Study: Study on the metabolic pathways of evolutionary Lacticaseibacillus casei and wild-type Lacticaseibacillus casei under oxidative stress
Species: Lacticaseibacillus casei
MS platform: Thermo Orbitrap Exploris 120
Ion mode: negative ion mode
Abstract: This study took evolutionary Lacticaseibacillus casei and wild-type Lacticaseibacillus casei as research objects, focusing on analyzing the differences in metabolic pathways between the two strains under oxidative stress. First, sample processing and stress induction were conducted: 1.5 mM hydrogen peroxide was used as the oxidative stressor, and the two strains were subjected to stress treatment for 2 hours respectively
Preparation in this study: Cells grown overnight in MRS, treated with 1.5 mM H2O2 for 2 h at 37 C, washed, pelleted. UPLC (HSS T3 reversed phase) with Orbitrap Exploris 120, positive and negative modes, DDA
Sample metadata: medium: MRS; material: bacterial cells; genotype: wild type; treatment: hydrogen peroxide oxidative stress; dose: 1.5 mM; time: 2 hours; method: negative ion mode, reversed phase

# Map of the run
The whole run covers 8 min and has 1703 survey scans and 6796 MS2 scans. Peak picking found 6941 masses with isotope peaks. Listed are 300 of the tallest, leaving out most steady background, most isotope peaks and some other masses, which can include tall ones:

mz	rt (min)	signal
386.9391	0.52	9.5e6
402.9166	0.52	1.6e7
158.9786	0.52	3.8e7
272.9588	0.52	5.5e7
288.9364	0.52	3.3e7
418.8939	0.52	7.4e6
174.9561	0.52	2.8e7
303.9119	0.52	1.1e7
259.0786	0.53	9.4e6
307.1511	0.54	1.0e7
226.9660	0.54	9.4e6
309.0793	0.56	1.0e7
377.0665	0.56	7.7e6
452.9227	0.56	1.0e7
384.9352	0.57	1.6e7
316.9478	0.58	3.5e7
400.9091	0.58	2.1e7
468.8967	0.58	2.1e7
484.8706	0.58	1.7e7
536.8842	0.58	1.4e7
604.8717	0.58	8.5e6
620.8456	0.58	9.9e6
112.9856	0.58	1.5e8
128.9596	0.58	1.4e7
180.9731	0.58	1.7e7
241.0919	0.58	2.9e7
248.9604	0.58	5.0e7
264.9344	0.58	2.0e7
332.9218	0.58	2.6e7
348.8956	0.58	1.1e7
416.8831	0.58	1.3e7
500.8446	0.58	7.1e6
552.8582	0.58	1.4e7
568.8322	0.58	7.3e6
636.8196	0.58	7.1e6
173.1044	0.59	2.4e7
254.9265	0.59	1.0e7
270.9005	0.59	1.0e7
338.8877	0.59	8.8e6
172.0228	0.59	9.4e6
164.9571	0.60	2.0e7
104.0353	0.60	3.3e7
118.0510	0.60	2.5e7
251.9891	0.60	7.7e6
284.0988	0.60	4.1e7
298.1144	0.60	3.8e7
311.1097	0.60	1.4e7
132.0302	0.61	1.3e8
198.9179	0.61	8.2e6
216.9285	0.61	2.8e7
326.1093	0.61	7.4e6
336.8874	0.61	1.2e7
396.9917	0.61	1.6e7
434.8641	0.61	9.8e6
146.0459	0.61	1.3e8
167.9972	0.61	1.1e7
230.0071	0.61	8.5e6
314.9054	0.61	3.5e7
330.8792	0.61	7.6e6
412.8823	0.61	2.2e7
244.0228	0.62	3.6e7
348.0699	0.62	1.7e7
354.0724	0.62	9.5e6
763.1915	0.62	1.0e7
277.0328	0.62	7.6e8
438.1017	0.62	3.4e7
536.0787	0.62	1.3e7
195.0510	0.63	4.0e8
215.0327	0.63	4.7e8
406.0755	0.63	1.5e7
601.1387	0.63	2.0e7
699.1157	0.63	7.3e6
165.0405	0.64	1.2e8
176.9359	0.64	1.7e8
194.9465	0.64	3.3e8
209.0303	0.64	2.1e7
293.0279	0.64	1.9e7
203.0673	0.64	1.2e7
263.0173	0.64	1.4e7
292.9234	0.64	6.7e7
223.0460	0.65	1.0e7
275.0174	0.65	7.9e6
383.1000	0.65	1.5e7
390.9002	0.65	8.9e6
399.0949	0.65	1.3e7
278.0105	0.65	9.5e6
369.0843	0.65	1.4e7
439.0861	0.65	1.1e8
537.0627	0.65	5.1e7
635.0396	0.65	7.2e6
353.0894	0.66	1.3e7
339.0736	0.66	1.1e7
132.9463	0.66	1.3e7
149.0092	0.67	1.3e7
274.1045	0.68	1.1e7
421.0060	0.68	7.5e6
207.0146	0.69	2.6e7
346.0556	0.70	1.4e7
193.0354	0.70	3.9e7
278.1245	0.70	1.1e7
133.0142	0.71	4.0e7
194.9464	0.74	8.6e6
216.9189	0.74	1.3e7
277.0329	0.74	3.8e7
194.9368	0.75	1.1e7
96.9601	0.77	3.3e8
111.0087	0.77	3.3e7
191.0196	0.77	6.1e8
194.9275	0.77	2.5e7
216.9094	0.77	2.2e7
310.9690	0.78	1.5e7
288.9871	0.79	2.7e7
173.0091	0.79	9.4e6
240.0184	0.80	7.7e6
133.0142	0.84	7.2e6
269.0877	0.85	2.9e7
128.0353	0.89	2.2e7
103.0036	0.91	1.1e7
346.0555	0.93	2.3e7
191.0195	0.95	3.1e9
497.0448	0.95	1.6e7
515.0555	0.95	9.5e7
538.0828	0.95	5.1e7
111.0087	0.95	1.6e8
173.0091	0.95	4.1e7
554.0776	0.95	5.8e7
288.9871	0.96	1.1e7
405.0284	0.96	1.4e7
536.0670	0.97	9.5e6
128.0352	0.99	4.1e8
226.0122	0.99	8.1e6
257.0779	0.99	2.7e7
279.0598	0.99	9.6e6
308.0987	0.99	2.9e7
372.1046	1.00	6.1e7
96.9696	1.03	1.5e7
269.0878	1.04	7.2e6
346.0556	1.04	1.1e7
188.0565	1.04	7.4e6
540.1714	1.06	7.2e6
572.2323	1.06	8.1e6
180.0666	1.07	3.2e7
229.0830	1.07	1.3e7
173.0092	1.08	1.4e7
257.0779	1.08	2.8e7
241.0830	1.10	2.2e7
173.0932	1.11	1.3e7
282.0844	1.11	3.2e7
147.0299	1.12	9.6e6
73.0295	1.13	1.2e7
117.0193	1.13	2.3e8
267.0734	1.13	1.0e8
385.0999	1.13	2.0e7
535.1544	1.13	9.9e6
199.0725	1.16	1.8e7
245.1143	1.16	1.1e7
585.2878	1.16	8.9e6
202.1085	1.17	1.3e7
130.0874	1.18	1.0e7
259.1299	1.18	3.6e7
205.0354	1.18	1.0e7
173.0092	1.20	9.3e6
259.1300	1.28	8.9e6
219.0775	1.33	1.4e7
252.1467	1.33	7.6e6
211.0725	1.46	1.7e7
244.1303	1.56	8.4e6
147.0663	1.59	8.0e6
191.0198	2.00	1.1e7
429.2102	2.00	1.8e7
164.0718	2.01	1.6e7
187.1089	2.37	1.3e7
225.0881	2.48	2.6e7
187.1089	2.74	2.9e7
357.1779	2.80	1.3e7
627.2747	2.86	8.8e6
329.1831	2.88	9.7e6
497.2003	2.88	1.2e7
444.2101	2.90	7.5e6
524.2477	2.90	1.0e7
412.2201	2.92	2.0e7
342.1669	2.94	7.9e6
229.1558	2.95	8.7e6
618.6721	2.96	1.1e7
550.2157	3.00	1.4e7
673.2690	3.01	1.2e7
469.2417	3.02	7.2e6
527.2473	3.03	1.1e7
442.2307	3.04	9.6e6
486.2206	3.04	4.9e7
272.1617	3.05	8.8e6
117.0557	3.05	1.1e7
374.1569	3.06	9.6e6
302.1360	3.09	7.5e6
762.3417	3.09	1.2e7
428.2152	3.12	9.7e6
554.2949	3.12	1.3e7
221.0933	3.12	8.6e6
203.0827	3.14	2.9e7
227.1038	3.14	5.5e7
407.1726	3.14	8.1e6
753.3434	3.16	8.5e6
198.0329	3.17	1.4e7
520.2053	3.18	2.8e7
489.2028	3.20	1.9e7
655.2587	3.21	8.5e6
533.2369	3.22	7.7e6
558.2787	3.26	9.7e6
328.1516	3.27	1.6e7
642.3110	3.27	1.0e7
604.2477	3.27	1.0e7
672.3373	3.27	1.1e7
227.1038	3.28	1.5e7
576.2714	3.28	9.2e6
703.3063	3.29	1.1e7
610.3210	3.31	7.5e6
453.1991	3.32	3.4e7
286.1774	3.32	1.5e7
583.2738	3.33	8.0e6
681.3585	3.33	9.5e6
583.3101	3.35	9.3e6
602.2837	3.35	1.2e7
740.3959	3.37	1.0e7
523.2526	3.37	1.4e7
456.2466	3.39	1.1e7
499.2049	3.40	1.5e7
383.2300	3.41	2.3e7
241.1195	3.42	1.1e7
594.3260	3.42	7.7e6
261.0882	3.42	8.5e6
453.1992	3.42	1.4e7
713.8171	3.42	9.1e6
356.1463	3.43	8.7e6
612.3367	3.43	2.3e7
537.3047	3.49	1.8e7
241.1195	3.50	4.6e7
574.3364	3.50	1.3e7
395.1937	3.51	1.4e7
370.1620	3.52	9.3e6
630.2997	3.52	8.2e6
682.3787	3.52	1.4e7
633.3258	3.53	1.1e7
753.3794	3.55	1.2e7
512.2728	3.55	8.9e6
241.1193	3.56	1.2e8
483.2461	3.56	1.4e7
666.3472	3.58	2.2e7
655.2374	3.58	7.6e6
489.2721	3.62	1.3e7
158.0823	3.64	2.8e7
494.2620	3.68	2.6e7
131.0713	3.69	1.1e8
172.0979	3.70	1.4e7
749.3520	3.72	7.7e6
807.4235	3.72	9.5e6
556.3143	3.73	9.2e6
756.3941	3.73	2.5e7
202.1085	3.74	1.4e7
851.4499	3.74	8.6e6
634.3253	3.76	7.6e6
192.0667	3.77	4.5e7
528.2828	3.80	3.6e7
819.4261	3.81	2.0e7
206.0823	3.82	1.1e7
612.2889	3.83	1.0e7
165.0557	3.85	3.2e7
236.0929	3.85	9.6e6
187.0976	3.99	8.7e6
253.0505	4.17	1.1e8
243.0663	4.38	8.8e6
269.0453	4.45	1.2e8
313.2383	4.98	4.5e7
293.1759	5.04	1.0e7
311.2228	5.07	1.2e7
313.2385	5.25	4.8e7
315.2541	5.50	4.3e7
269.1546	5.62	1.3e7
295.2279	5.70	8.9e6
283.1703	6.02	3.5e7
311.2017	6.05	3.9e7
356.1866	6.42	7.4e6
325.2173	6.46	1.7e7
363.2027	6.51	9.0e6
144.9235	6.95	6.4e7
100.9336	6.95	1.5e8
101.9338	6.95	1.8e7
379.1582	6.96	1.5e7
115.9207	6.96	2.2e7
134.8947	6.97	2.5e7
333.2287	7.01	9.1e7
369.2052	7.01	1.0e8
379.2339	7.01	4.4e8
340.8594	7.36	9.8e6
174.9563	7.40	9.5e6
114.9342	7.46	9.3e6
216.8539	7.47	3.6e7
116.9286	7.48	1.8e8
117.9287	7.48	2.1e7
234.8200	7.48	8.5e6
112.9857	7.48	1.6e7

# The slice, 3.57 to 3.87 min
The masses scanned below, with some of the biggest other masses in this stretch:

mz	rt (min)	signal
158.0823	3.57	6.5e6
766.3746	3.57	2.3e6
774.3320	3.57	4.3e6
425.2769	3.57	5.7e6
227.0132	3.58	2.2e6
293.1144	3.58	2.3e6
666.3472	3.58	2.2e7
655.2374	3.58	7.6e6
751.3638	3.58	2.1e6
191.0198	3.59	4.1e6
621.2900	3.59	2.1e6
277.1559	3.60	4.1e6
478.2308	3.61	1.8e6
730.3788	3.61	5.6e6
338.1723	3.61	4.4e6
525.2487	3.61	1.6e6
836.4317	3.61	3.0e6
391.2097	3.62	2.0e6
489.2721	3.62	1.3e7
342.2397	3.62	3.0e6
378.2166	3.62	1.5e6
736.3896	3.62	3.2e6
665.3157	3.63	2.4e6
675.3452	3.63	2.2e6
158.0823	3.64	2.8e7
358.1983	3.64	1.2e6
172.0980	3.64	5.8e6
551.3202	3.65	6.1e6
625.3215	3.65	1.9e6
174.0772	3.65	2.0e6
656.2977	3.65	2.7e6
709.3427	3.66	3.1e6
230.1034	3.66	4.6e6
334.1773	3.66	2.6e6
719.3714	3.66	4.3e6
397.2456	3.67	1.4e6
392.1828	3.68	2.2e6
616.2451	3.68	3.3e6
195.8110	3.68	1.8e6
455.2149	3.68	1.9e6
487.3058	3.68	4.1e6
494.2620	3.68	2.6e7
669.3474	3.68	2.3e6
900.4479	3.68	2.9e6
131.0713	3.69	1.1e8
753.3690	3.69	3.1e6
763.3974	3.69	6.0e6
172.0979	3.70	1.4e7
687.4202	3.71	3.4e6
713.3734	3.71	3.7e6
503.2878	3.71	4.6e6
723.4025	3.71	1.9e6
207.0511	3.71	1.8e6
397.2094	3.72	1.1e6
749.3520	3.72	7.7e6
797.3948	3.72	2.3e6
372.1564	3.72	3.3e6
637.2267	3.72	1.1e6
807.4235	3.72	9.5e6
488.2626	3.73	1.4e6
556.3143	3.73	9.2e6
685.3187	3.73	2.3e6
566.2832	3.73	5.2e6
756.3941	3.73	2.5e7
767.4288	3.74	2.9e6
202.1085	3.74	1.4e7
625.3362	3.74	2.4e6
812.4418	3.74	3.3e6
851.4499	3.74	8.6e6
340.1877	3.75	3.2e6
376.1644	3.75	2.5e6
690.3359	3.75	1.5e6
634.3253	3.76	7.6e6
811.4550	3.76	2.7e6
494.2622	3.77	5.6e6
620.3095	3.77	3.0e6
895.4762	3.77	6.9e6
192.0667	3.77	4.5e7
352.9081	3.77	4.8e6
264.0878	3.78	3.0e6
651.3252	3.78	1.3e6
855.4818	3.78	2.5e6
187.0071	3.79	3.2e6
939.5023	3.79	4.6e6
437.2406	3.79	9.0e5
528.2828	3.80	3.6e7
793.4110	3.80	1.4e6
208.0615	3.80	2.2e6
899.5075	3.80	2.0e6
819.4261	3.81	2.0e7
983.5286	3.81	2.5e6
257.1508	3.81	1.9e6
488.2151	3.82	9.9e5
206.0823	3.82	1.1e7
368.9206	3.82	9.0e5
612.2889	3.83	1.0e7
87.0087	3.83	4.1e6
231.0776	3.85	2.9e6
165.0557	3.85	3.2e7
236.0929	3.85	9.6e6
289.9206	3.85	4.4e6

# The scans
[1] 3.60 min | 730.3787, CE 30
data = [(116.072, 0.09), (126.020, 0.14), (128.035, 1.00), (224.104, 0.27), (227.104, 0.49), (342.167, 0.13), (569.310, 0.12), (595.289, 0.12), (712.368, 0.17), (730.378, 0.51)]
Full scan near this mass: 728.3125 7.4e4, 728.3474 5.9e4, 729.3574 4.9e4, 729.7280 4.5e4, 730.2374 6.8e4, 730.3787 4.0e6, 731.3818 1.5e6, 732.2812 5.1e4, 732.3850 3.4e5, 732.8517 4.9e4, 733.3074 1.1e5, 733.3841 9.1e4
Likely formula C35H53N7O10 ([M-H]-, ion C35H52N7O10-). Class: Carboxylic acids and derivatives.
Assigned peaks:
  116.072: C5H10NO2-
  126.020: C5H4NO3-
  128.035: C5H6NO3-
  224.104: C10H14N3O3-
  227.104: C10H15N2O4-
  342.167: C15H24N3O6-
  595.289: C30H39N6O7-
  712.368: C35H50N7O9- (H2O lost)
  730.378: C35H52N7O10- (precursor)

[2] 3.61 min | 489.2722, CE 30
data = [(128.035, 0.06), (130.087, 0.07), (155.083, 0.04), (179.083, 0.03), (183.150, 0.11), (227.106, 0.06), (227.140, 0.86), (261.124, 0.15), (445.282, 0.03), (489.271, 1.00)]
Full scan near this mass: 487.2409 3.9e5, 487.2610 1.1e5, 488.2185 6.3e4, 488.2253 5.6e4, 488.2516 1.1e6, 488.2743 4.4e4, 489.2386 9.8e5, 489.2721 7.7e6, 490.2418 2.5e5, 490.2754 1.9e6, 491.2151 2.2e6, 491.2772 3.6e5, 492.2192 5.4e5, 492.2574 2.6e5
Likely formula C25H38N4O6 ([M-H]-, ion C25H37N4O6-).
Assigned peaks:
  128.035: C5H6NO3-
  130.087: C6H12NO2-
  155.083: C7H11N2O2-
  183.150: C10H19N2O-
  227.140: C11H19N2O3-
  261.124: C14H17N2O3-
  489.271: C25H37N4O6- (precursor)
Ranked candidates for C25H38N4O6 [M-H]-:
  tyrosyl-l-valyl-l-prolyl-l-leucine, CC(C)CC(NC(=O)C1CCCN1C(=O)C(NC(=O)C(N)Cc1ccc(O)cc1)C(C)C)C(=O)O (0.20)
  CCC(C)C(NC(=O)C1CCCN1C(=O)C(NC(=O)C(N)Cc1ccc(O)cc1)C(C)C)C(=O)O (in silico) (0.06)
  other (0.74)

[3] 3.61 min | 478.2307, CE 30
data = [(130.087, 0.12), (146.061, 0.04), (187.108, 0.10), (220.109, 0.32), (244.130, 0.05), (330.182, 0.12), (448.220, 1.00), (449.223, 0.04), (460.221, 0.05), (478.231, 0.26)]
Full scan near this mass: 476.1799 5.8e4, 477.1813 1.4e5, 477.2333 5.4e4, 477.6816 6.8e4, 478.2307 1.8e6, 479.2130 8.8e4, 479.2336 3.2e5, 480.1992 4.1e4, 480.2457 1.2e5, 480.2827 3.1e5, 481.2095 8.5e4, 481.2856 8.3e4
Likely formula C22H33N5O7 ([M-H]-, ion C22H32N5O7-). Class: Polypeptides.
Assigned peaks:
  130.087: C6H12NO2-
  146.061: C9H8NO-
  187.108: C8H15N2O3-
  220.109: C11H14N3O2-
  244.130: C10H18N3O4-
  330.182: C18H24N3O3-
  448.220: C21H30N5O6- (CH2O lost)
  460.221: C22H30N5O6- (H2O lost)
  478.231: C22H32N5O7- (precursor)

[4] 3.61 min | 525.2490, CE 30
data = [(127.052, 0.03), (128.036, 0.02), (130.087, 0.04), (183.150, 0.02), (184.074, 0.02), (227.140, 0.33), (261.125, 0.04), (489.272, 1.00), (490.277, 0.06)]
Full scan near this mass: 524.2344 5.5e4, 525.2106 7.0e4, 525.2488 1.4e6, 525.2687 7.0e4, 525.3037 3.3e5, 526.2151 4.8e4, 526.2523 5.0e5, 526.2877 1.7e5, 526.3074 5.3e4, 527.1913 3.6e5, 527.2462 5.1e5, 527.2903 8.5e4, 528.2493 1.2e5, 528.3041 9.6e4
Appears at about the same time as scan 2, and together they fit one molecule, C25H38N4O6, as [M-H]- there and [M+Cl]- here. That would make the ion C25H38ClN4O6-.
Assigned peaks:
  227.140: C11H19N2O3-
  489.272: C25H37N4O6- (HCl lost)
Ranked candidates for C25H38N4O6 [M+Cl]-:
  tyrosyl-l-valyl-l-prolyl-l-leucine, CC(C)CC(NC(=O)C1CCCN1C(=O)C(NC(=O)C(N)Cc1ccc(O)cc1)C(C)C)C(=O)O (0.10)
  CCC(C)C(NC(=O)C1CCCN1C(=O)C(NC(=O)C(N)Cc1ccc(O)cc1)C(C)C)C(=O)O (in silico) (0.05)
  other (0.85)

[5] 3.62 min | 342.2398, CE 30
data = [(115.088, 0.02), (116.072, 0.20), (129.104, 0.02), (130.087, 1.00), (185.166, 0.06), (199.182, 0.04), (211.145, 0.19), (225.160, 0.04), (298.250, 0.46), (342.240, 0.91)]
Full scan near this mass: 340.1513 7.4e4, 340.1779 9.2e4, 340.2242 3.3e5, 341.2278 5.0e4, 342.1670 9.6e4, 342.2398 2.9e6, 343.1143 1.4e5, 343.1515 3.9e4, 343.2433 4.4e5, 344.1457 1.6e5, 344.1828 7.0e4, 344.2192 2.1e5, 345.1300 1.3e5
Ion formula C17H32N3O4-; adduct and structure open.
Assigned peaks:
  116.072: C5H10NO2-
  130.087: C6H12NO2-
  185.166: C10H21N2O-
  199.182: C11H23N2O-
  211.145: C11H19N2O2-
  298.250: C16H32N3O2- (CO2 lost)
  342.240: C17H32N3O4- (precursor)

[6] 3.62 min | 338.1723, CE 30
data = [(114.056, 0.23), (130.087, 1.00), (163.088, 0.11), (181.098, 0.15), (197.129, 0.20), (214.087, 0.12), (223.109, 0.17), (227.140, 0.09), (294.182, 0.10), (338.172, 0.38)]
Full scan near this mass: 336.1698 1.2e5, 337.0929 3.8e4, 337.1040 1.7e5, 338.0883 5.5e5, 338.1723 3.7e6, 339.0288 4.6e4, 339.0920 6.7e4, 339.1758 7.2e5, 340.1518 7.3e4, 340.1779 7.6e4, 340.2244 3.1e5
Likely formula C16H25N3O5 ([M-H]-, ion C16H24N3O5-).
Assigned peaks:
  114.056: C5H8NO2-
  130.087: C6H12NO2-
  163.088: C9H11N2O-
  181.098: C9H13N2O2-
  197.129: C10H17N2O2-
  214.087: C13H12NO2-
  223.109: C11H15N2O3-
  227.140: C11H19N2O3-
  294.182: C15H24N3O3- (CO2 lost)
  338.172: C16H24N3O5- (precursor)

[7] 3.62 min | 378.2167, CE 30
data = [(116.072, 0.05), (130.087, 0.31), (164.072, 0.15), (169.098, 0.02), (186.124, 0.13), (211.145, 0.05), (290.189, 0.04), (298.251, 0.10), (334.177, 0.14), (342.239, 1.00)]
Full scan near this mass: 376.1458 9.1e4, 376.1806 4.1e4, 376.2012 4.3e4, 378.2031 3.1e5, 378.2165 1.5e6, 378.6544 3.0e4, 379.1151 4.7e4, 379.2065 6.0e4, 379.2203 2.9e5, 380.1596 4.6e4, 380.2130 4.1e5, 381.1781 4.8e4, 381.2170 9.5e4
Likely formula C17H33N3O4 ([M+Cl]-, ion C17H33ClN3O4-). Class: Polypeptides.
Assigned peaks:
  116.072: C5H10NO2-
  130.087: C6H12NO2-
  164.072: C9H10NO2-
  186.124: C8H16N3O2-
  211.145: C11H19N2O2-
  298.251: C16H32N3O2- (CHClO2 lost)
  342.239: C17H32N3O4- (HCl lost)

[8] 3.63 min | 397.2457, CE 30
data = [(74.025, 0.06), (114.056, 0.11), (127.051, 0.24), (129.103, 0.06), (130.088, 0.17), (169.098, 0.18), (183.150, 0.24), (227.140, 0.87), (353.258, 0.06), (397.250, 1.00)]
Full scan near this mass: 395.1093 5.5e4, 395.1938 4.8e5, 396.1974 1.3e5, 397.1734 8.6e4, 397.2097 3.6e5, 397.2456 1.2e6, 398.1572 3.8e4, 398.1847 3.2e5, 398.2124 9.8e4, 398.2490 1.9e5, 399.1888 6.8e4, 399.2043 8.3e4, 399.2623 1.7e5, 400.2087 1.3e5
Tentative formulas, best first: C19H33N4O5- 0.68. Top candidate: [M-H]- of C19H34N4O5. Under C19H33N4O5-: assigned ions: 227.140 C11H19N2O3-, 183.150 C10H19N2O-, 169.098 C8H13N2O2-, 130.088 C6H12NO2-, 129.103 C6H13N2O-, 127.051 C5H7N2O2-, 114.056 C5H8NO2-, 74.025 C2H4NO2-.

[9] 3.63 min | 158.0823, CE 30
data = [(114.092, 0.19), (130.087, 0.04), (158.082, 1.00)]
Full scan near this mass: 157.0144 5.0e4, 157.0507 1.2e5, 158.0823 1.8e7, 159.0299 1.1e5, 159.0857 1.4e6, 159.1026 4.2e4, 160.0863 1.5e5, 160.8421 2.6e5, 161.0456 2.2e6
Likely formula C7H13NO3 ([M-H]-, ion C7H12NO3-). Class: Carboxylic acids and derivatives.
Assigned peaks:
  114.092: C6H12NO- (CO2 lost)
  130.087: C6H12NO2- (CO lost)
  158.082: C7H12NO3- (precursor)
Ranked candidates for C7H13NO3 [M-H]-:
  2-formamido-4-methylpentanoic acid, CC(C)CC(NC=O)C(=O)O (0.10)
  2-formamido-3-methylpentanoic acid, CCC(C)C(NC=O)C(=O)O (0.10)
  3-amino-5-methyl-2-oxohexanoic acid, CC(C)CC(N)C(=O)C(=O)O (0.09)
  2-[formyl(methyl)amino]pentanoic acid, CCCC(C(=O)O)N(C)C=O (0.05)
  other (0.66)

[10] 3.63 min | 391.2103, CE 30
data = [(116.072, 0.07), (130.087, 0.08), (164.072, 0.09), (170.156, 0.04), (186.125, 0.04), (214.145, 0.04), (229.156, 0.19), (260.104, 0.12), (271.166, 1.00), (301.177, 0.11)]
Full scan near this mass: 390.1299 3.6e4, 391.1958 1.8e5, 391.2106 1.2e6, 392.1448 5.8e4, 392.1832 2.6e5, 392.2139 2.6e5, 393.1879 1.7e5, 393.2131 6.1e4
By mass alone: 130.087 C6H12NO2-, 116.072 C5H10NO2-.

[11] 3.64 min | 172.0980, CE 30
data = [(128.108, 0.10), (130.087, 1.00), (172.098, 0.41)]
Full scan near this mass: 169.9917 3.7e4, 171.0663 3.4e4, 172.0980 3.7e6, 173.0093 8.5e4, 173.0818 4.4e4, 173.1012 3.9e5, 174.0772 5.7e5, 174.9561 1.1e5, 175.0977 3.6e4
[M-H]- of C8H15NO3; a weak lead is N-acetyl-l-leucine, CC(=O)NC(CC(C)C)C(=O)O or something close to it.
Assigned peaks:
  128.108: C7H14NO- (CO2 lost)
  130.087: C6H12NO2- (C2H2O lost)
  172.098: C8H14NO3- (precursor)

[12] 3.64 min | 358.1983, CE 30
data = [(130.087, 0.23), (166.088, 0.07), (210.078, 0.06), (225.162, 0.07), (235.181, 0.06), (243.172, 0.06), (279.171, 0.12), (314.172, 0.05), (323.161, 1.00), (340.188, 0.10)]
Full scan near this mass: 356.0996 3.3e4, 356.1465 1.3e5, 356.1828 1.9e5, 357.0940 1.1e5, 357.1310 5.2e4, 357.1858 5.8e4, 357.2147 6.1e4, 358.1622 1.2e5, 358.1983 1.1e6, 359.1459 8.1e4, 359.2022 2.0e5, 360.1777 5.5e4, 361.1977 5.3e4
[M-H]- of C16H29N3O6; a weak lead is Asp-Ile-Leu, CCC(C)C(NC(=O)C(N)CC(=O)O)C(=O)NC(CC(C)C)C(=O)O or something close to it. Class: Polypeptides.
Assigned peaks:
  130.087: C6H12NO2-
  166.088: C9H12NO2-
  210.078: C10H12NO4-
  225.162: C12H21N2O2-
  235.181: C14H23N2O-
  243.172: C12H23N2O3-
  279.171: C15H23N2O3- (CH5NO3 lost)
  314.172: C14H24N3O5- (C2H4O lost)
  323.161: C16H23N2O5- (H2O + NH3 lost)
  340.188: C16H26N3O5- (H2O lost)
Ranked candidates for C16H29N3O6 [M-H]-:
  Asp-Ile-Leu, CCC(C)C(NC(=O)C(N)CC(=O)O)C(=O)NC(CC(C)C)C(=O)O (0.08)
  Asp-Ile-Ile, CCC(C)C(NC(=O)C(NC(=O)C(N)CC(=O)O)C(C)CC)C(=O)O (0.06)
  Asp-Leu-Ile, CCC(C)C(NC(=O)C(CC(C)C)NC(=O)C(N)CC(=O)O)C(=O)O (0.06)
  other (0.80)

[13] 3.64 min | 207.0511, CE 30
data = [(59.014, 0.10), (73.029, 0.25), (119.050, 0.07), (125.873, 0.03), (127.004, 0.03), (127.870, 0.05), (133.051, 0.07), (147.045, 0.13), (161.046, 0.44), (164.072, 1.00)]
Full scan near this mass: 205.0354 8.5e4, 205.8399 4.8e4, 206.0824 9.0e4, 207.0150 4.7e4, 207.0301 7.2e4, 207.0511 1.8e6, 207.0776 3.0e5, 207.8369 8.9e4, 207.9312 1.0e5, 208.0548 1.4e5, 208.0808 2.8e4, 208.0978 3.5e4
Ion formula C7H11O7-; adduct and structure open. Some main peaks are unassigned, so the spectrum may be mixed.

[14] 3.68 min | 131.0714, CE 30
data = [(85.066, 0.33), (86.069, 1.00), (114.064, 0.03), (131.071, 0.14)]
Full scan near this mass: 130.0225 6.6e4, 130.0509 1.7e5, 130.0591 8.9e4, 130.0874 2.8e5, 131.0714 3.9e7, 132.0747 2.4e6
Ion formula C6H11O3-; adduct and structure open. Some main peaks are unassigned, so the spectrum may be mixed.

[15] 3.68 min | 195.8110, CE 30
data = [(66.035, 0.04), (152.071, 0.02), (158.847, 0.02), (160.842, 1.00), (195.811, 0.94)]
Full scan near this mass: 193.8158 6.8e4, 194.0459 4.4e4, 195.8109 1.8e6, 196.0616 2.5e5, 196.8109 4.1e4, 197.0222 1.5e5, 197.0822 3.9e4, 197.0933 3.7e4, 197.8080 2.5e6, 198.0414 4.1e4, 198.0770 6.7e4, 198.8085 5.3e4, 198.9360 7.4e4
Reads as inorganic or metal-containing ion.

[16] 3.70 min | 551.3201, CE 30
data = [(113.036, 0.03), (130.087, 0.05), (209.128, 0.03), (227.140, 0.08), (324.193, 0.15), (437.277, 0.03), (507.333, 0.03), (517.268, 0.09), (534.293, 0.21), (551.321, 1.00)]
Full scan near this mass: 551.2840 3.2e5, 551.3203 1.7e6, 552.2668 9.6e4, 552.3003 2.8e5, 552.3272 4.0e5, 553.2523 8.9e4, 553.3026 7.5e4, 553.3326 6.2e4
[M-H]- of C26H44N6O7; a weak lead is CCC(C)C(NC(=O)C(N)CC(N)=O)C(=O)N1CCCC1C(=O)N1CCCC1C(=O)NC(CC(C)C)C(=O)O or something close to it. Class: Polypeptides.
Assigned peaks:
  113.036: C4H5N2O2-
  130.087: C6H12NO2-
  209.128: C9H15N5O-•
  227.140: C11H19N2O3-
  324.193: C16H26N3O4-
  437.277: C22H37N4O5-
  534.293: C26H40N5O7- (NH3 lost)
  551.321: C26H43N6O7- (precursor)
Ranked candidates for C26H44N6O7 [M-H]-:
  CCC(C)C(NC(=O)C(N)CC(N)=O)C(=O)N1CCCC1C(=O)N1CCCC1C(=O)NC(CC(C)C)C(=O)O (0.10)
  other (0.90)

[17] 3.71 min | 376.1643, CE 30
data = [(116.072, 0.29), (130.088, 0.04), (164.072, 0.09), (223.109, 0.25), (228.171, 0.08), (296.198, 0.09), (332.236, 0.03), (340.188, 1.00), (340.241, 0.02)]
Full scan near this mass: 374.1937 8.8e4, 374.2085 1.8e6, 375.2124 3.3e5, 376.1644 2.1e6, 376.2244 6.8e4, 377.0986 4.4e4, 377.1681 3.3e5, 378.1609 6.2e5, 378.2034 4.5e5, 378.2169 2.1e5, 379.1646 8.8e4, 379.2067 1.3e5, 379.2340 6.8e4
Ion formula probably C16H27ClN3O5-.
Assigned peaks:
  116.072: C5H10NO2-
  164.072: C9H10NO2-
  223.109: C11H15N2O3-
  228.171: C11H22N3O2-
  296.198: C15H26N3O3- (CHClO2 lost)
  340.188: C16H26N3O5- (HCl lost)
Ranked candidates for C16H27N3O5 [M+Cl]-:
  CCC(C)C(NC(=O)C1CCC(=O)N1)C(=O)NC(C(=O)O)C(C)C (in silico) (0.10)
  CC(C)CC(NC(=O)C1CCC(=O)N1)C(=O)NC(C(=O)O)C(C)C (in silico) (0.03)
  other (0.87)

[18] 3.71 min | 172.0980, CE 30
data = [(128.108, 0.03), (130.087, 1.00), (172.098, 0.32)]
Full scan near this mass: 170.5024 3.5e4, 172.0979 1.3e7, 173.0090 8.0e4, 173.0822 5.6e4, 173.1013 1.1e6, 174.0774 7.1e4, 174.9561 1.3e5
[M-H]- of C8H15NO3; a weak lead is N-acetyl-l-leucine, CC(=O)NC(CC(C)C)C(=O)O or something close to it.
Assigned peaks:
  130.087: C6H12NO2- (C2H2O lost)
  172.098: C8H14NO3- (precursor)

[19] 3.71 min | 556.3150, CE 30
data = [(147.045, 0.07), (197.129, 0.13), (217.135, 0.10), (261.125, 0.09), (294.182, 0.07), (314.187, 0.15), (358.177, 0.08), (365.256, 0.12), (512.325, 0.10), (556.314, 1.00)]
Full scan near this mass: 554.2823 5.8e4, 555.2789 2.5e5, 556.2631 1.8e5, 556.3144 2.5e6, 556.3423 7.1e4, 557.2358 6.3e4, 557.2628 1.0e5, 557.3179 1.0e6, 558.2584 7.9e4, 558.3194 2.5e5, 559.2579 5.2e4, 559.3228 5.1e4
Likely CC(C)C(N)C(=O)NC(C(=O)N1CCCC1C(=O)N1CCCC1C(=O)NC(Cc1ccccc1)C(=O)O)C(C)C or a close isomer (C29H43N5O6, [M-H]-).
Assigned peaks:
  147.045: C9H7O2-
  197.129: C10H17N2O2-
  217.135: C13H17N2O-
  261.125: C14H17N2O3-
  294.182: C15H24N3O3-
  314.187: C18H24N3O2-
  358.177: C19H24N3O4-
  365.256: C19H33N4O3-
  512.325: C28H42N5O4- (CO2 lost)
  556.314: C29H42N5O6- (precursor)

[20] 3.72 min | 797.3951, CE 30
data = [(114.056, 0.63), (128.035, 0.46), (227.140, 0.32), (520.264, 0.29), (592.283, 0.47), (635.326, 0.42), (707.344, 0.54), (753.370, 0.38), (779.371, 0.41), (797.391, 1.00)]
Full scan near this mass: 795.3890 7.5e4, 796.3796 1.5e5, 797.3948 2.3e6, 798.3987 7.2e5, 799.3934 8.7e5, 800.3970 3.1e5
By mass alone: 128.035 C5H6NO3-, 114.056 C5H8NO2-.

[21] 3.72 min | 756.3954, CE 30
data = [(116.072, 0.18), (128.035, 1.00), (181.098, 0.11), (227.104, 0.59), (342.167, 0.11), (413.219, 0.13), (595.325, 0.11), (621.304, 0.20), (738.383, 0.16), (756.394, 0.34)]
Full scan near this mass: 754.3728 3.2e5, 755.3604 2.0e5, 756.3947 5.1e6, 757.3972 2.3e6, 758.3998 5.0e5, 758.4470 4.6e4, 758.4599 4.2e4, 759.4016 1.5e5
Likely formula C37H55N7O10 ([M-H]-, ion C37H54N7O10-).
Assigned peaks:
  116.072: C5H10NO2-
  128.035: C5H6NO3-
  181.098: C9H13N2O2-
  227.104: C10H15N2O4-
  342.167: C15H24N3O6-
  621.304: C32H41N6O7-
  738.383: C37H52N7O9- (H2O lost)
  756.394: C37H54N7O10- (precursor)

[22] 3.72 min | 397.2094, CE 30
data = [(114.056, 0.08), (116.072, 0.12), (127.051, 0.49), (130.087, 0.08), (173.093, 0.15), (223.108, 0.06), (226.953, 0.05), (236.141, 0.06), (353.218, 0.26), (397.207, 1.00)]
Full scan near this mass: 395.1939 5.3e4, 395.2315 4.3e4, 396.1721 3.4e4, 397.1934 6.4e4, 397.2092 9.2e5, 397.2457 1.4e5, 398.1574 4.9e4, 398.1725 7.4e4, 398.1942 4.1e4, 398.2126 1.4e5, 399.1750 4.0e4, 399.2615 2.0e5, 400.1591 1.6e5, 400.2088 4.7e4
Ion formula probably C18H29N4O6-.
Assigned peaks:
  114.056: C5H8NO2-
  116.072: C5H10NO2-
  127.051: C5H7N2O2-
  130.087: C6H12NO2-
  173.093: C7H13N2O3-
  223.108: C11H15N2O3-
  236.141: C12H18N3O2-
  397.207: C18H29N4O6- (precursor)

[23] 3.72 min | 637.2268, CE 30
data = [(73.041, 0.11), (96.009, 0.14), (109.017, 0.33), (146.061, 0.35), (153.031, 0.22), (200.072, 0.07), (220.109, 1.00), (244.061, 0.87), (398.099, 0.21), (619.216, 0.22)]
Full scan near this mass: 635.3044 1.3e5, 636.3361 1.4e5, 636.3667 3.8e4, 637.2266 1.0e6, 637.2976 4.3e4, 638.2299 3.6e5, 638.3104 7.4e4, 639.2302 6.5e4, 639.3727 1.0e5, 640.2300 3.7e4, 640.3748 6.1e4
Ion formula probably C30H33N6O10-. Another ion of the same compound would help confirm this.
Assigned peaks:
  73.041: C2H5N2O-
  96.009: C4H2NO2-
  109.017: C5H3NO2-•
  146.061: C9H8NO-
  153.031: C6H5N2O3-
  200.072: C12H10NO2-
  220.109: C11H14N3O2-
  244.061: C13H10NO4-
  398.099: C19H16N3O7-
  619.216: C30H31N6O9- (H2O lost)

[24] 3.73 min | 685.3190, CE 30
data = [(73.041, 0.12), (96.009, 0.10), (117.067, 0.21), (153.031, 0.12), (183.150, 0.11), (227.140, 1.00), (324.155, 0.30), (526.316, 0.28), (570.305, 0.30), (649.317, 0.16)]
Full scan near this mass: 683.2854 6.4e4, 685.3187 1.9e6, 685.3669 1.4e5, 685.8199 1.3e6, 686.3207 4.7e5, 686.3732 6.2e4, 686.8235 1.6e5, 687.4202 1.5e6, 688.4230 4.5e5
By mass alone: 153.031 C6H5N2O3-, 117.067 C4H9N2O2-, 96.009 C4H2NO2-, 73.041 C2H5N2O-.

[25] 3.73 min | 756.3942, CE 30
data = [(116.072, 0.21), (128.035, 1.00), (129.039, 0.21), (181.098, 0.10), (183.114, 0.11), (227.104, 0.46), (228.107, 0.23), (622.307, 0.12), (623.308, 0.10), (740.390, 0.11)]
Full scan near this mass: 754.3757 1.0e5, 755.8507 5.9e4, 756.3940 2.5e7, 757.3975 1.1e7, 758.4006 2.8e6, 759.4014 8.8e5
Likely formula C37H55N7O10 ([M-H]-, ion C37H54N7O10-). A better scan would help confirm this.
Assigned peaks:
  116.072: C5H10NO2-
  128.035: C5H6NO3-
  181.098: C9H13N2O2-
  183.114: C9H15N2O2-
  227.104: C10H15N2O4-
  623.308: C33H43N4O8-

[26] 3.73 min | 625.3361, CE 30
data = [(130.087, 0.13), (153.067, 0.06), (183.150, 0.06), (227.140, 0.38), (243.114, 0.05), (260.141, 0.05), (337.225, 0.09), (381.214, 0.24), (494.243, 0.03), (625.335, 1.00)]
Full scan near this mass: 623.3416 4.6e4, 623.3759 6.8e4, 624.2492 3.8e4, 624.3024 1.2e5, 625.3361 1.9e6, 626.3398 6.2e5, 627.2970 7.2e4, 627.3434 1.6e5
[M-H]- of C32H46N6O7; a weak lead is Isoleucine, L-prolyl-phenylalanyl-prolylglycyl-prolyl-, CCC(C)C(NC(=O)C1CCCN1C(=O)CNC(=O)C1CCCN1C(=O)C(Cc1ccccc1)NC(=O)C1CCCN1)C(=O)O or something close to it.
Assigned peaks:
  130.087: C6H12NO2-
  153.067: C7H9N2O2-
  183.150: C10H19N2O-
  227.140: C11H19N2O3-
  243.114: C14H15N2O2-
  260.141: C14H18N3O2-
  337.225: C17H29N4O3-
  381.214: C18H29N4O5-
  625.335: C32H45N6O7- (precursor)
Ranked candidates for C32H46N6O7 [M-H]-:
  Isoleucine, L-prolyl-phenylalanyl-prolylglycyl-prolyl-, CCC(C)C(NC(=O)C1CCCN1C(=O)CNC(=O)C1CCCN1C(=O)C(Cc1ccccc1)NC(=O)C1CCCN1)C(=O)O (0.37)
  CC(C)CC(NC(=O)C1CCCN1C(=O)CNC(=O)C1CCCN1C(=O)C(Cc1ccccc1)NC(=O)C1CCCN1)C(=O)O (in silico) (0.05)
  other (0.58)

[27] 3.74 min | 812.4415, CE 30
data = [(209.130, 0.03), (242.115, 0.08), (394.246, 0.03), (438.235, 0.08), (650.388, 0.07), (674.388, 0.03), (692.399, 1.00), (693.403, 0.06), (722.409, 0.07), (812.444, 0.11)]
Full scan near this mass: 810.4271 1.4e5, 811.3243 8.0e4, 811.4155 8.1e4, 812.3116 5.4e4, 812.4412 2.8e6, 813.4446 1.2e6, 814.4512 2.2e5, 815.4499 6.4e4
Ion formula probably C37H62N7O13-.
Assigned peaks:
  242.115: C10H16N3O4-
  650.388: C31H52N7O8-
  722.409: C34H56N7O10- (C3H6O3 lost)
  812.444: C37H62N7O13- (precursor)

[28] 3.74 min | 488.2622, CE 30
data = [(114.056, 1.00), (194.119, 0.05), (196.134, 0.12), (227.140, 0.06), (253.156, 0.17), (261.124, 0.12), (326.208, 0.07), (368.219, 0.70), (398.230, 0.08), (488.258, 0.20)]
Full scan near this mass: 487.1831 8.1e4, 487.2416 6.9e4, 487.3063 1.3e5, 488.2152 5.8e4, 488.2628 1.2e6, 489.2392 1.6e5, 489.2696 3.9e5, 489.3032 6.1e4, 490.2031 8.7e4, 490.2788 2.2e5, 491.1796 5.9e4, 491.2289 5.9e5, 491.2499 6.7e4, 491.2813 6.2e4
By mass alone: 114.056 C5H8NO2-. Tentative formulas, best first: C22H38N3O9- 0.10.

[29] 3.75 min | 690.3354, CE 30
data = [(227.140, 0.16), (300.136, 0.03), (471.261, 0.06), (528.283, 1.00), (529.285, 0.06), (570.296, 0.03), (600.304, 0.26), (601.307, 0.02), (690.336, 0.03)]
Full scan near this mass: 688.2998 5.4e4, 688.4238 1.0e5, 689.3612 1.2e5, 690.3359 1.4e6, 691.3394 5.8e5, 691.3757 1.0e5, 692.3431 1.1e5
Likely formula C33H49N5O11 ([M-H]-, ion C33H48N5O11-).
Assigned peaks:
  227.140: C11H19N2O3-
  528.283: C27H38N5O6-
  600.304: C30H42N5O8- (C3H6O3 lost)
  690.336: C33H48N5O11- (precursor)
Ranked candidates for C33H49N5O11 [M-H]-:
  CC(C)CC(NC(=O)C1CCCN1C(=O)C(Cc1ccccc1)NC(=O)C1CCCN1C(=O)CNCC(=O)C(O)C(O)C(O)CO)C(=O)O (in silico) (0.09)
  CCC(C)C(NC(=O)C1CCCN1C(=O)C(Cc1ccccc1)NC(=O)C1CCCN1C(=O)CNCC(=O)C(O)C(O)C(O)CO)C(=O)O (in silico) (0.05)
  other (0.86)

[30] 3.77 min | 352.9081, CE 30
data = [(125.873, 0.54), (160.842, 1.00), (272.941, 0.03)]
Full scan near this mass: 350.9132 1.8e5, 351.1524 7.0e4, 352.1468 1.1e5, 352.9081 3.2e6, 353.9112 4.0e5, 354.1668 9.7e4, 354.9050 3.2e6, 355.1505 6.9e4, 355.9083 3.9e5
Reads as inorganic or metal-containing ion.

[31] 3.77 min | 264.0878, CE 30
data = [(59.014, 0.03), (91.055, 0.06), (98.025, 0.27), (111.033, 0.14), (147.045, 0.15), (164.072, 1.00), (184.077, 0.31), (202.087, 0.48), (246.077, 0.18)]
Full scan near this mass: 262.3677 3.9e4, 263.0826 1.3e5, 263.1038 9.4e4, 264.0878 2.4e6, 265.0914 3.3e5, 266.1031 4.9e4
Tentatively N-succinyl-phenylalanine, O=C(O)CCC(=O)NC(Cc1ccccc1)C(=O)O (C13H15NO5, [M-H]-).
Assigned peaks:
  91.055: C7H7-
  98.025: C4H4NO2-
  111.033: C5H5NO2-•
  147.045: C9H7O2-
  164.072: C9H10NO2-
  184.077: C12H10NO- (CH4O4 lost)
  202.087: C12H12NO2- (CH2O3 lost)
  246.077: C13H12NO4- (H2O lost)
Ranked candidates for C13H15NO5 [M-H]-:
  N-succinyl-phenylalanine, O=C(O)CCC(=O)NC(Cc1ccccc1)C(=O)O (0.69)
  other (0.31)

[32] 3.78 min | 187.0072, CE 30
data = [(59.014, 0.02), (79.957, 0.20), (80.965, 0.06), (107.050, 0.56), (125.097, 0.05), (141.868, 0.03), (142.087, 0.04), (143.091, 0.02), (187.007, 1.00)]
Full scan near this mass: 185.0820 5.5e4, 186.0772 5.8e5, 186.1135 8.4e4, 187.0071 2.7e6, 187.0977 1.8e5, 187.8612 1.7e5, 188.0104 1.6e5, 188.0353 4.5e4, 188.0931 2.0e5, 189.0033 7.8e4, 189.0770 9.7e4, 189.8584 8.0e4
[M-H]- of C7H8O4S, probably p-Cresol sulfate, Cc1ccc(OS(=O)(=O)O)cc1.
Assigned peaks:
  80.965: HO3S-
  107.050: C7H7O- (SO3 lost)
  187.007: C7H7O4S- (precursor)
Ranked candidates for C7H8O4S [M-H]-:
  p-Cresol sulfate, Cc1ccc(OS(=O)(=O)O)cc1 (0.73)
  o-cresol sulfate, Cc1ccccc1OS(=O)(=O)O (0.05)
  other (0.22)

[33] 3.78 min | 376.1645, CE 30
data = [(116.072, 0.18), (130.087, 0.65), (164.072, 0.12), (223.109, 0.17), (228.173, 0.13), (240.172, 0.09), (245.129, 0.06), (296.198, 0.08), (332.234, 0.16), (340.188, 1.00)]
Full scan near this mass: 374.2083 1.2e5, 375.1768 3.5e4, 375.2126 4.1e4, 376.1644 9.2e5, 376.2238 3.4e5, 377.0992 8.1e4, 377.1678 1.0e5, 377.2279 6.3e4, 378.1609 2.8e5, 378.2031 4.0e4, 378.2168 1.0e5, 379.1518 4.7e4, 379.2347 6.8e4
Ion formula probably C16H27ClN3O5-.
Assigned peaks:
  116.072: C5H10NO2-
  130.087: C6H12NO2-
  164.072: C9H10NO2-
  223.109: C11H15N2O3-
  228.173: C11H22N3O2-
  240.172: C12H22N3O2-
  245.129: C14H17N2O2-
  296.198: C15H26N3O3- (CHClO2 lost)
  340.188: C16H26N3O5- (HCl lost)
Ranked candidates for C16H27N3O5 [M+Cl]-:
  CCC(C)C(NC(=O)C1CCC(=O)N1)C(=O)NC(C(=O)O)C(C)C (in silico) (0.10)
  CC(C)CC(NC(=O)C1CCC(=O)N1)C(=O)NC(C(=O)O)C(C)C (in silico) (0.03)
  other (0.87)

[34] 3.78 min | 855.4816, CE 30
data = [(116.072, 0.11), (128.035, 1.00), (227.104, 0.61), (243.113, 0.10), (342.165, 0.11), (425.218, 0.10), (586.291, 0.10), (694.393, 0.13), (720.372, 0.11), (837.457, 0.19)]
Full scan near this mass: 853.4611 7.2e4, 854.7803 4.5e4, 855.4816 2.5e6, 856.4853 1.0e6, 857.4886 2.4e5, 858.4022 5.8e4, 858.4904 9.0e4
By mass alone: 128.035 C5H6NO3-, 116.072 C5H10NO2-.

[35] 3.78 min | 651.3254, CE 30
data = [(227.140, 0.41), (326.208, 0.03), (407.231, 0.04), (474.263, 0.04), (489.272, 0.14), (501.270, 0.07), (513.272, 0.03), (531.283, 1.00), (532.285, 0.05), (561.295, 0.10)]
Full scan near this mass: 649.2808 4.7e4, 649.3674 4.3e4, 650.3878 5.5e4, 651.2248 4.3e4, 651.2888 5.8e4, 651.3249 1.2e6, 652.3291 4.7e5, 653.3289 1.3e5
Likely formula C31H48N4O11 ([M-H]-, ion C31H47N4O11-).
Assigned peaks:
  227.140: C11H19N2O3-
  489.272: C25H37N4O6-
  501.270: C25H41O10-
Ranked candidates for C31H48N4O11 [M-H]-:
  CC(C)CC(NC(=O)C1CCCN1C(=O)C(NC(=O)C(Cc1ccc(O)cc1)NCC(=O)C(O)C(O)C(O)CO)C(C)C)C(=O)O (in silico) (0.09)
  CCC(C)C(NC(=O)C1CCCN1C(=O)C(NC(=O)C(Cc1ccc(O)cc1)NCC(=O)C(O)C(O)C(O)CO)C(C)C)C(=O)O (in silico) (0.05)
  other (0.86)

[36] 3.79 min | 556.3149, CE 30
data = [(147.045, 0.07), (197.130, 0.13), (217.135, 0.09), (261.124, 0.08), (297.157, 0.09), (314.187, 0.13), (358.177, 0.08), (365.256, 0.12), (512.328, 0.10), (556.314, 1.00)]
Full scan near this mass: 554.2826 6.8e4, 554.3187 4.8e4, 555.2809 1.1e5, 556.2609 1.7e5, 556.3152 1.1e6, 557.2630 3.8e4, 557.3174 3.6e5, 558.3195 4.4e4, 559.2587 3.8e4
Likely CC(C)C(N)C(=O)NC(C(=O)N1CCCC1C(=O)N1CCCC1C(=O)NC(Cc1ccccc1)C(=O)O)C(C)C or a close isomer (C29H43N5O6, [M-H]-).
Assigned peaks:
  147.045: C9H7O2-
  197.130: C10H17N2O2-
  217.135: C13H17N2O-
  261.124: C14H17N2O3-
  297.157: C13H21N4O4-
  314.187: C18H24N3O2-
  358.177: C19H24N3O4-
  365.256: C19H33N4O3-
  556.314: C29H42N5O6- (precursor)

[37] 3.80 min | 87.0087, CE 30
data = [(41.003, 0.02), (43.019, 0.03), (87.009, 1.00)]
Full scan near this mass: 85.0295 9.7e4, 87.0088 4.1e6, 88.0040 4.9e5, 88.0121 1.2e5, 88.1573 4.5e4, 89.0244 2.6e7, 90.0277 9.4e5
Ion formula C3H3O3-; adduct and structure open. Possibly formed in the source.
Assigned peaks:
  41.003: C2HO- (CH2O2 lost)
  43.019: C2H3O- (CO2 lost)
  87.009: C3H3O3- (precursor)

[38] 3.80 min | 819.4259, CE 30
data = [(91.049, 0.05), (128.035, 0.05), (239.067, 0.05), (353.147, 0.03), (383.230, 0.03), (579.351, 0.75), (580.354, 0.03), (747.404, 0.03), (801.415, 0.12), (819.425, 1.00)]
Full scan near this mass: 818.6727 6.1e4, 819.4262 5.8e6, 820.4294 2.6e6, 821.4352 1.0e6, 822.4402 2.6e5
Likely formula C38H60N8O12 ([M-H]-, ion C38H59N8O12-).
Assigned peaks:
  128.035: C5H6NO3-
  239.067: C10H11N2O5-
  353.147: C15H21N4O6-
  747.404: C35H55N8O10- (C3H4O2 lost)
  801.415: C38H57N8O11- (H2O lost)
  819.425: C38H59N8O12- (precursor)

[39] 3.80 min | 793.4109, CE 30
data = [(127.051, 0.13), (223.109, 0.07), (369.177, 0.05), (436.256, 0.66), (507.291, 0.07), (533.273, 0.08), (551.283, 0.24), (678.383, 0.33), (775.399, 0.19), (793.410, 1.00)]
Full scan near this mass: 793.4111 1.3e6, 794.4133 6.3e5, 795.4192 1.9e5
Likely formula C36H58N8O12 ([M-H]-, ion C36H57N8O12-).
Assigned peaks:
  127.051: C5H7N2O2-
  223.109: C11H15N2O3-
  678.383: C32H52N7O9-
  775.399: C36H55N8O11- (H2O lost)
  793.410: C36H57N8O12- (precursor)

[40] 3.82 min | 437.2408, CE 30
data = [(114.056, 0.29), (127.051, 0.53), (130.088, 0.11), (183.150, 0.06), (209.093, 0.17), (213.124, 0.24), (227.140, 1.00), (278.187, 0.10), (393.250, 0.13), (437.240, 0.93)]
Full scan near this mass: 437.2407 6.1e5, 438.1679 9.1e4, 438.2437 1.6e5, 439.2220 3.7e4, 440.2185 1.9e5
Ion formula probably C21H33N4O6-.
Assigned peaks:
  114.056: C5H8NO2-
  127.051: C5H7N2O2-
  130.088: C6H12NO2-
  183.150: C10H19N2O-
  209.093: C10H13N2O3-
  213.124: C10H17N2O3-
  227.140: C11H19N2O3-
  278.187: C15H24N3O2-
  393.250: C20H33N4O4- (CO2 lost)
  437.240: C21H33N4O6- (precursor)

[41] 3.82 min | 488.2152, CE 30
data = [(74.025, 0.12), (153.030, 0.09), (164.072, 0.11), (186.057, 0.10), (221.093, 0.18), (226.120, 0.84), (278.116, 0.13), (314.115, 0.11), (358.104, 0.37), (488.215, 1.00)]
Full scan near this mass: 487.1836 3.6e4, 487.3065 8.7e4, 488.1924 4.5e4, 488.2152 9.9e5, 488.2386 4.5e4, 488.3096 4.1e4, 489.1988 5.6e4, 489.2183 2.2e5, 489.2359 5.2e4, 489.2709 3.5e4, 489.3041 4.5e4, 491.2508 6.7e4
Ion formula probably C23H30N5O7-.
Assigned peaks:
  74.025: C2H4NO2-
  153.030: C6H5N2O3-
  164.072: C9H10NO2-
  186.057: C11H8NO2-
  221.093: C11H13N2O3-
  226.120: C10H16N3O3-
  278.116: C15H18O5-•
  314.115: C16H16N3O4-
  358.104: C17H16N3O6-
  488.215: C23H30N5O7- (precursor)

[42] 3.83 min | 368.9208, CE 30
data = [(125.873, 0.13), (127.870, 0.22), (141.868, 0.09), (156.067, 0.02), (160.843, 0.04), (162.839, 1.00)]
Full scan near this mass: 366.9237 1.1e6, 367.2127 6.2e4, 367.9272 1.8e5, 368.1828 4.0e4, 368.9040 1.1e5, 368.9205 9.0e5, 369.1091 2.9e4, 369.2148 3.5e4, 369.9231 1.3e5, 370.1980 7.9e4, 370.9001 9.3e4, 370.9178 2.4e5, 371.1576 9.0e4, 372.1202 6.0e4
Reads as inorganic or metal-containing ion.

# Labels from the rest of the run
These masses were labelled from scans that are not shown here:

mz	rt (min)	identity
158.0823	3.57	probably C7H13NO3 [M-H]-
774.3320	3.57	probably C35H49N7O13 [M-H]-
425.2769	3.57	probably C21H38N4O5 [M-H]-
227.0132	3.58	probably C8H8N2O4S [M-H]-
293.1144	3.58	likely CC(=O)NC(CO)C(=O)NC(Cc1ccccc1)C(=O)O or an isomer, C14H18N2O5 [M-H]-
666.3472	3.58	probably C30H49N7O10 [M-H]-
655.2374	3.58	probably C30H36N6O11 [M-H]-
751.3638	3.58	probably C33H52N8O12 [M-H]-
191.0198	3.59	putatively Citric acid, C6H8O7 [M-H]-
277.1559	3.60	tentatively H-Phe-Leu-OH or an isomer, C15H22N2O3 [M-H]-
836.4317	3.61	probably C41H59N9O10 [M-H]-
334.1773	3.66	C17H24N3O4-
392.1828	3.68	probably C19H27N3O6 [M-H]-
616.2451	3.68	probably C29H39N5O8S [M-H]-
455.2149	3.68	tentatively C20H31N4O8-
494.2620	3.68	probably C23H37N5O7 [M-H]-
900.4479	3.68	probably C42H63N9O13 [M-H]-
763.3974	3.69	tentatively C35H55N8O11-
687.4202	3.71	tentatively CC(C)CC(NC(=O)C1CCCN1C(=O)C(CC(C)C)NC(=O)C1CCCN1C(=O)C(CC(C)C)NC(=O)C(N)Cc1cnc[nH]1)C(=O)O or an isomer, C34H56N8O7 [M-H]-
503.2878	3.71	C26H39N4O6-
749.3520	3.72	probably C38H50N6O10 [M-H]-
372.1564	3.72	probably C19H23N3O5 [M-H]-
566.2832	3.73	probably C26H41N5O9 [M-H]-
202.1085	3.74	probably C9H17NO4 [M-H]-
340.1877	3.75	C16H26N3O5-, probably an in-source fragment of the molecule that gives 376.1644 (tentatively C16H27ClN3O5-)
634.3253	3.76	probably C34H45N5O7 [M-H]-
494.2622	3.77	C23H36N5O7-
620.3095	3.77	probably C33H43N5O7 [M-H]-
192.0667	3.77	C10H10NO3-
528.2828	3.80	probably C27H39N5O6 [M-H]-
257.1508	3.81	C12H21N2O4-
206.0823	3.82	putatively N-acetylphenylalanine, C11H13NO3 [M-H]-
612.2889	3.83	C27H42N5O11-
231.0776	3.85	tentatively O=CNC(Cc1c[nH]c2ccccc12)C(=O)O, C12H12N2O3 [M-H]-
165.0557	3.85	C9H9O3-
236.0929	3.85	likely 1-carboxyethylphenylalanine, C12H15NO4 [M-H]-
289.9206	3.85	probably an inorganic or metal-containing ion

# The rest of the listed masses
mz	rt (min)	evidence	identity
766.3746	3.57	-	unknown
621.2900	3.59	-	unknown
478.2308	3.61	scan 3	probably C22H33N5O7 [M-H]-
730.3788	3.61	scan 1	probably C35H53N7O10 [M-H]-
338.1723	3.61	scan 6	probably C16H25N3O5 [M-H]-
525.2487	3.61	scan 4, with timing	probably [M+Cl]- of the molecule that gives 489.2721 (C25H38N4O6)
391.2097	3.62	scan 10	unknown
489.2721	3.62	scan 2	probably C25H38N4O6 [M-H]-
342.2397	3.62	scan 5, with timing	probably [M-H]- of the molecule that gives 378.2166 (C17H33N3O4)
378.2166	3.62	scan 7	probably C17H33N3O4 [M+Cl]-
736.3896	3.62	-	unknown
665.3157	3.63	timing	probably [M+CF3COO]- of the molecule that gives 551.3202 (C26H44N6O7)
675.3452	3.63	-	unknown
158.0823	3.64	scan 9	probably C7H13NO3 [M-H]-
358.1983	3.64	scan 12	tentatively Asp-Ile-Leu or an isomer, C16H29N3O6 [M-H]-
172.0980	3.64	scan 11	tentatively N-acetyl-l-leucine or an isomer, C8H15NO3 [M-H]-
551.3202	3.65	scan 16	tentatively CCC(C)C(NC(=O)C(N)CC(N)=O)C(=O)N1CCCC1C(=O)N1CCCC1C(=O)NC(CC(C)C)C(=O)O or an isomer, C26H44N6O7 [M-H]-
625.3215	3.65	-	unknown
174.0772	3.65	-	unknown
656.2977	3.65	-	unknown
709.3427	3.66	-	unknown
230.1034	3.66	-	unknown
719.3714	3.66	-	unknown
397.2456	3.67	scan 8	unknown
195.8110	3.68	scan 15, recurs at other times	probably an inorganic or metal-containing ion (perhaps background, or a peak's tail)
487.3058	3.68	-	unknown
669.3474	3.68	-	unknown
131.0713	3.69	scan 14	probably C6H11O3- (the spectrum may be mixed)
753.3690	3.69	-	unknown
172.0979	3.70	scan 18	tentatively N-acetyl-l-leucine or an isomer, C8H15NO3 [M-H]-
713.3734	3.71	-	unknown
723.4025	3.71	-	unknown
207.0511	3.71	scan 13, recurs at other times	probably C7H11O7- (the spectrum may be mixed) (perhaps background, or a peak's tail)
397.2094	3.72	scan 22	tentatively C18H29N4O6-
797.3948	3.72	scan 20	unknown
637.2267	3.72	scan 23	tentatively C30H33N6O10-
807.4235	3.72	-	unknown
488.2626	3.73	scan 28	unknown
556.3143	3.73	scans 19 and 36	likely CC(C)C(N)C(=O)NC(C(=O)N1CCCC1C(=O)N1CCCC1C(=O)NC(Cc1ccccc1)C(=O)O)C(C)C or an isomer, C29H43N5O6 [M-H]-
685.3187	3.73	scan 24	unknown
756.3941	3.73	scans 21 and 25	probably C37H55N7O10 [M-H]-
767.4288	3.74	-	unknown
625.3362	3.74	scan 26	tentatively Isoleucine, L-prolyl-phenylalanyl-prolylglycyl-prolyl- or an isomer, C32H46N6O7 [M-H]-
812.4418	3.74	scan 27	tentatively C37H62N7O13-
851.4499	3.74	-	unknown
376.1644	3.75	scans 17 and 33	tentatively C16H27ClN3O5-
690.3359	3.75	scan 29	probably C33H49N5O11 [M-H]-
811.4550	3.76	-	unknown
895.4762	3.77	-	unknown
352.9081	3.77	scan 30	probably an inorganic or metal-containing ion
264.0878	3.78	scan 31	tentatively N-succinyl-phenylalanine, C13H15NO5 [M-H]-
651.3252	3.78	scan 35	probably C31H48N4O11 [M-H]-
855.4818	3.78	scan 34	unknown
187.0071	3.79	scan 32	likely p-Cresol sulfate, C7H8O4S [M-H]-
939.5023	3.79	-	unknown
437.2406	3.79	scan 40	tentatively C21H33N4O6-
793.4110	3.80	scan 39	probably C36H58N8O12 [M-H]-
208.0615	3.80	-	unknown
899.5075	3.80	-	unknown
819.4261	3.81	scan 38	probably C38H60N8O12 [M-H]-
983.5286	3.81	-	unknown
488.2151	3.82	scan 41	tentatively C23H30N5O7-
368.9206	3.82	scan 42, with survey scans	probably an isotope peak of 366.9238
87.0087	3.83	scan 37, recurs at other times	C3H3O3- (perhaps background, or a peak's tail)

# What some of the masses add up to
- At 3.62 min, 2 masses probably come from one molecule, C25H38N4O6: 489.2721 [M-H]- and 525.2487 [M+Cl]-.
- At 3.62 min, 2 masses probably come from one molecule, C17H33N3O4: 378.2166 [M+Cl]- and 342.2397 [M-H]-.
- At 3.65 min, 2 masses probably come from one molecule, tentatively CCC(C)C(NC(=O)C(N)CC(N)=O)C(=O)N1CCCC1C(=O)N1CCCC1C(=O)NC(CC(C)C)C(=O)O or an isomer (C26H44N6O7): 551.3202 [M-H]- and 665.3157 [M+CF3COO]-.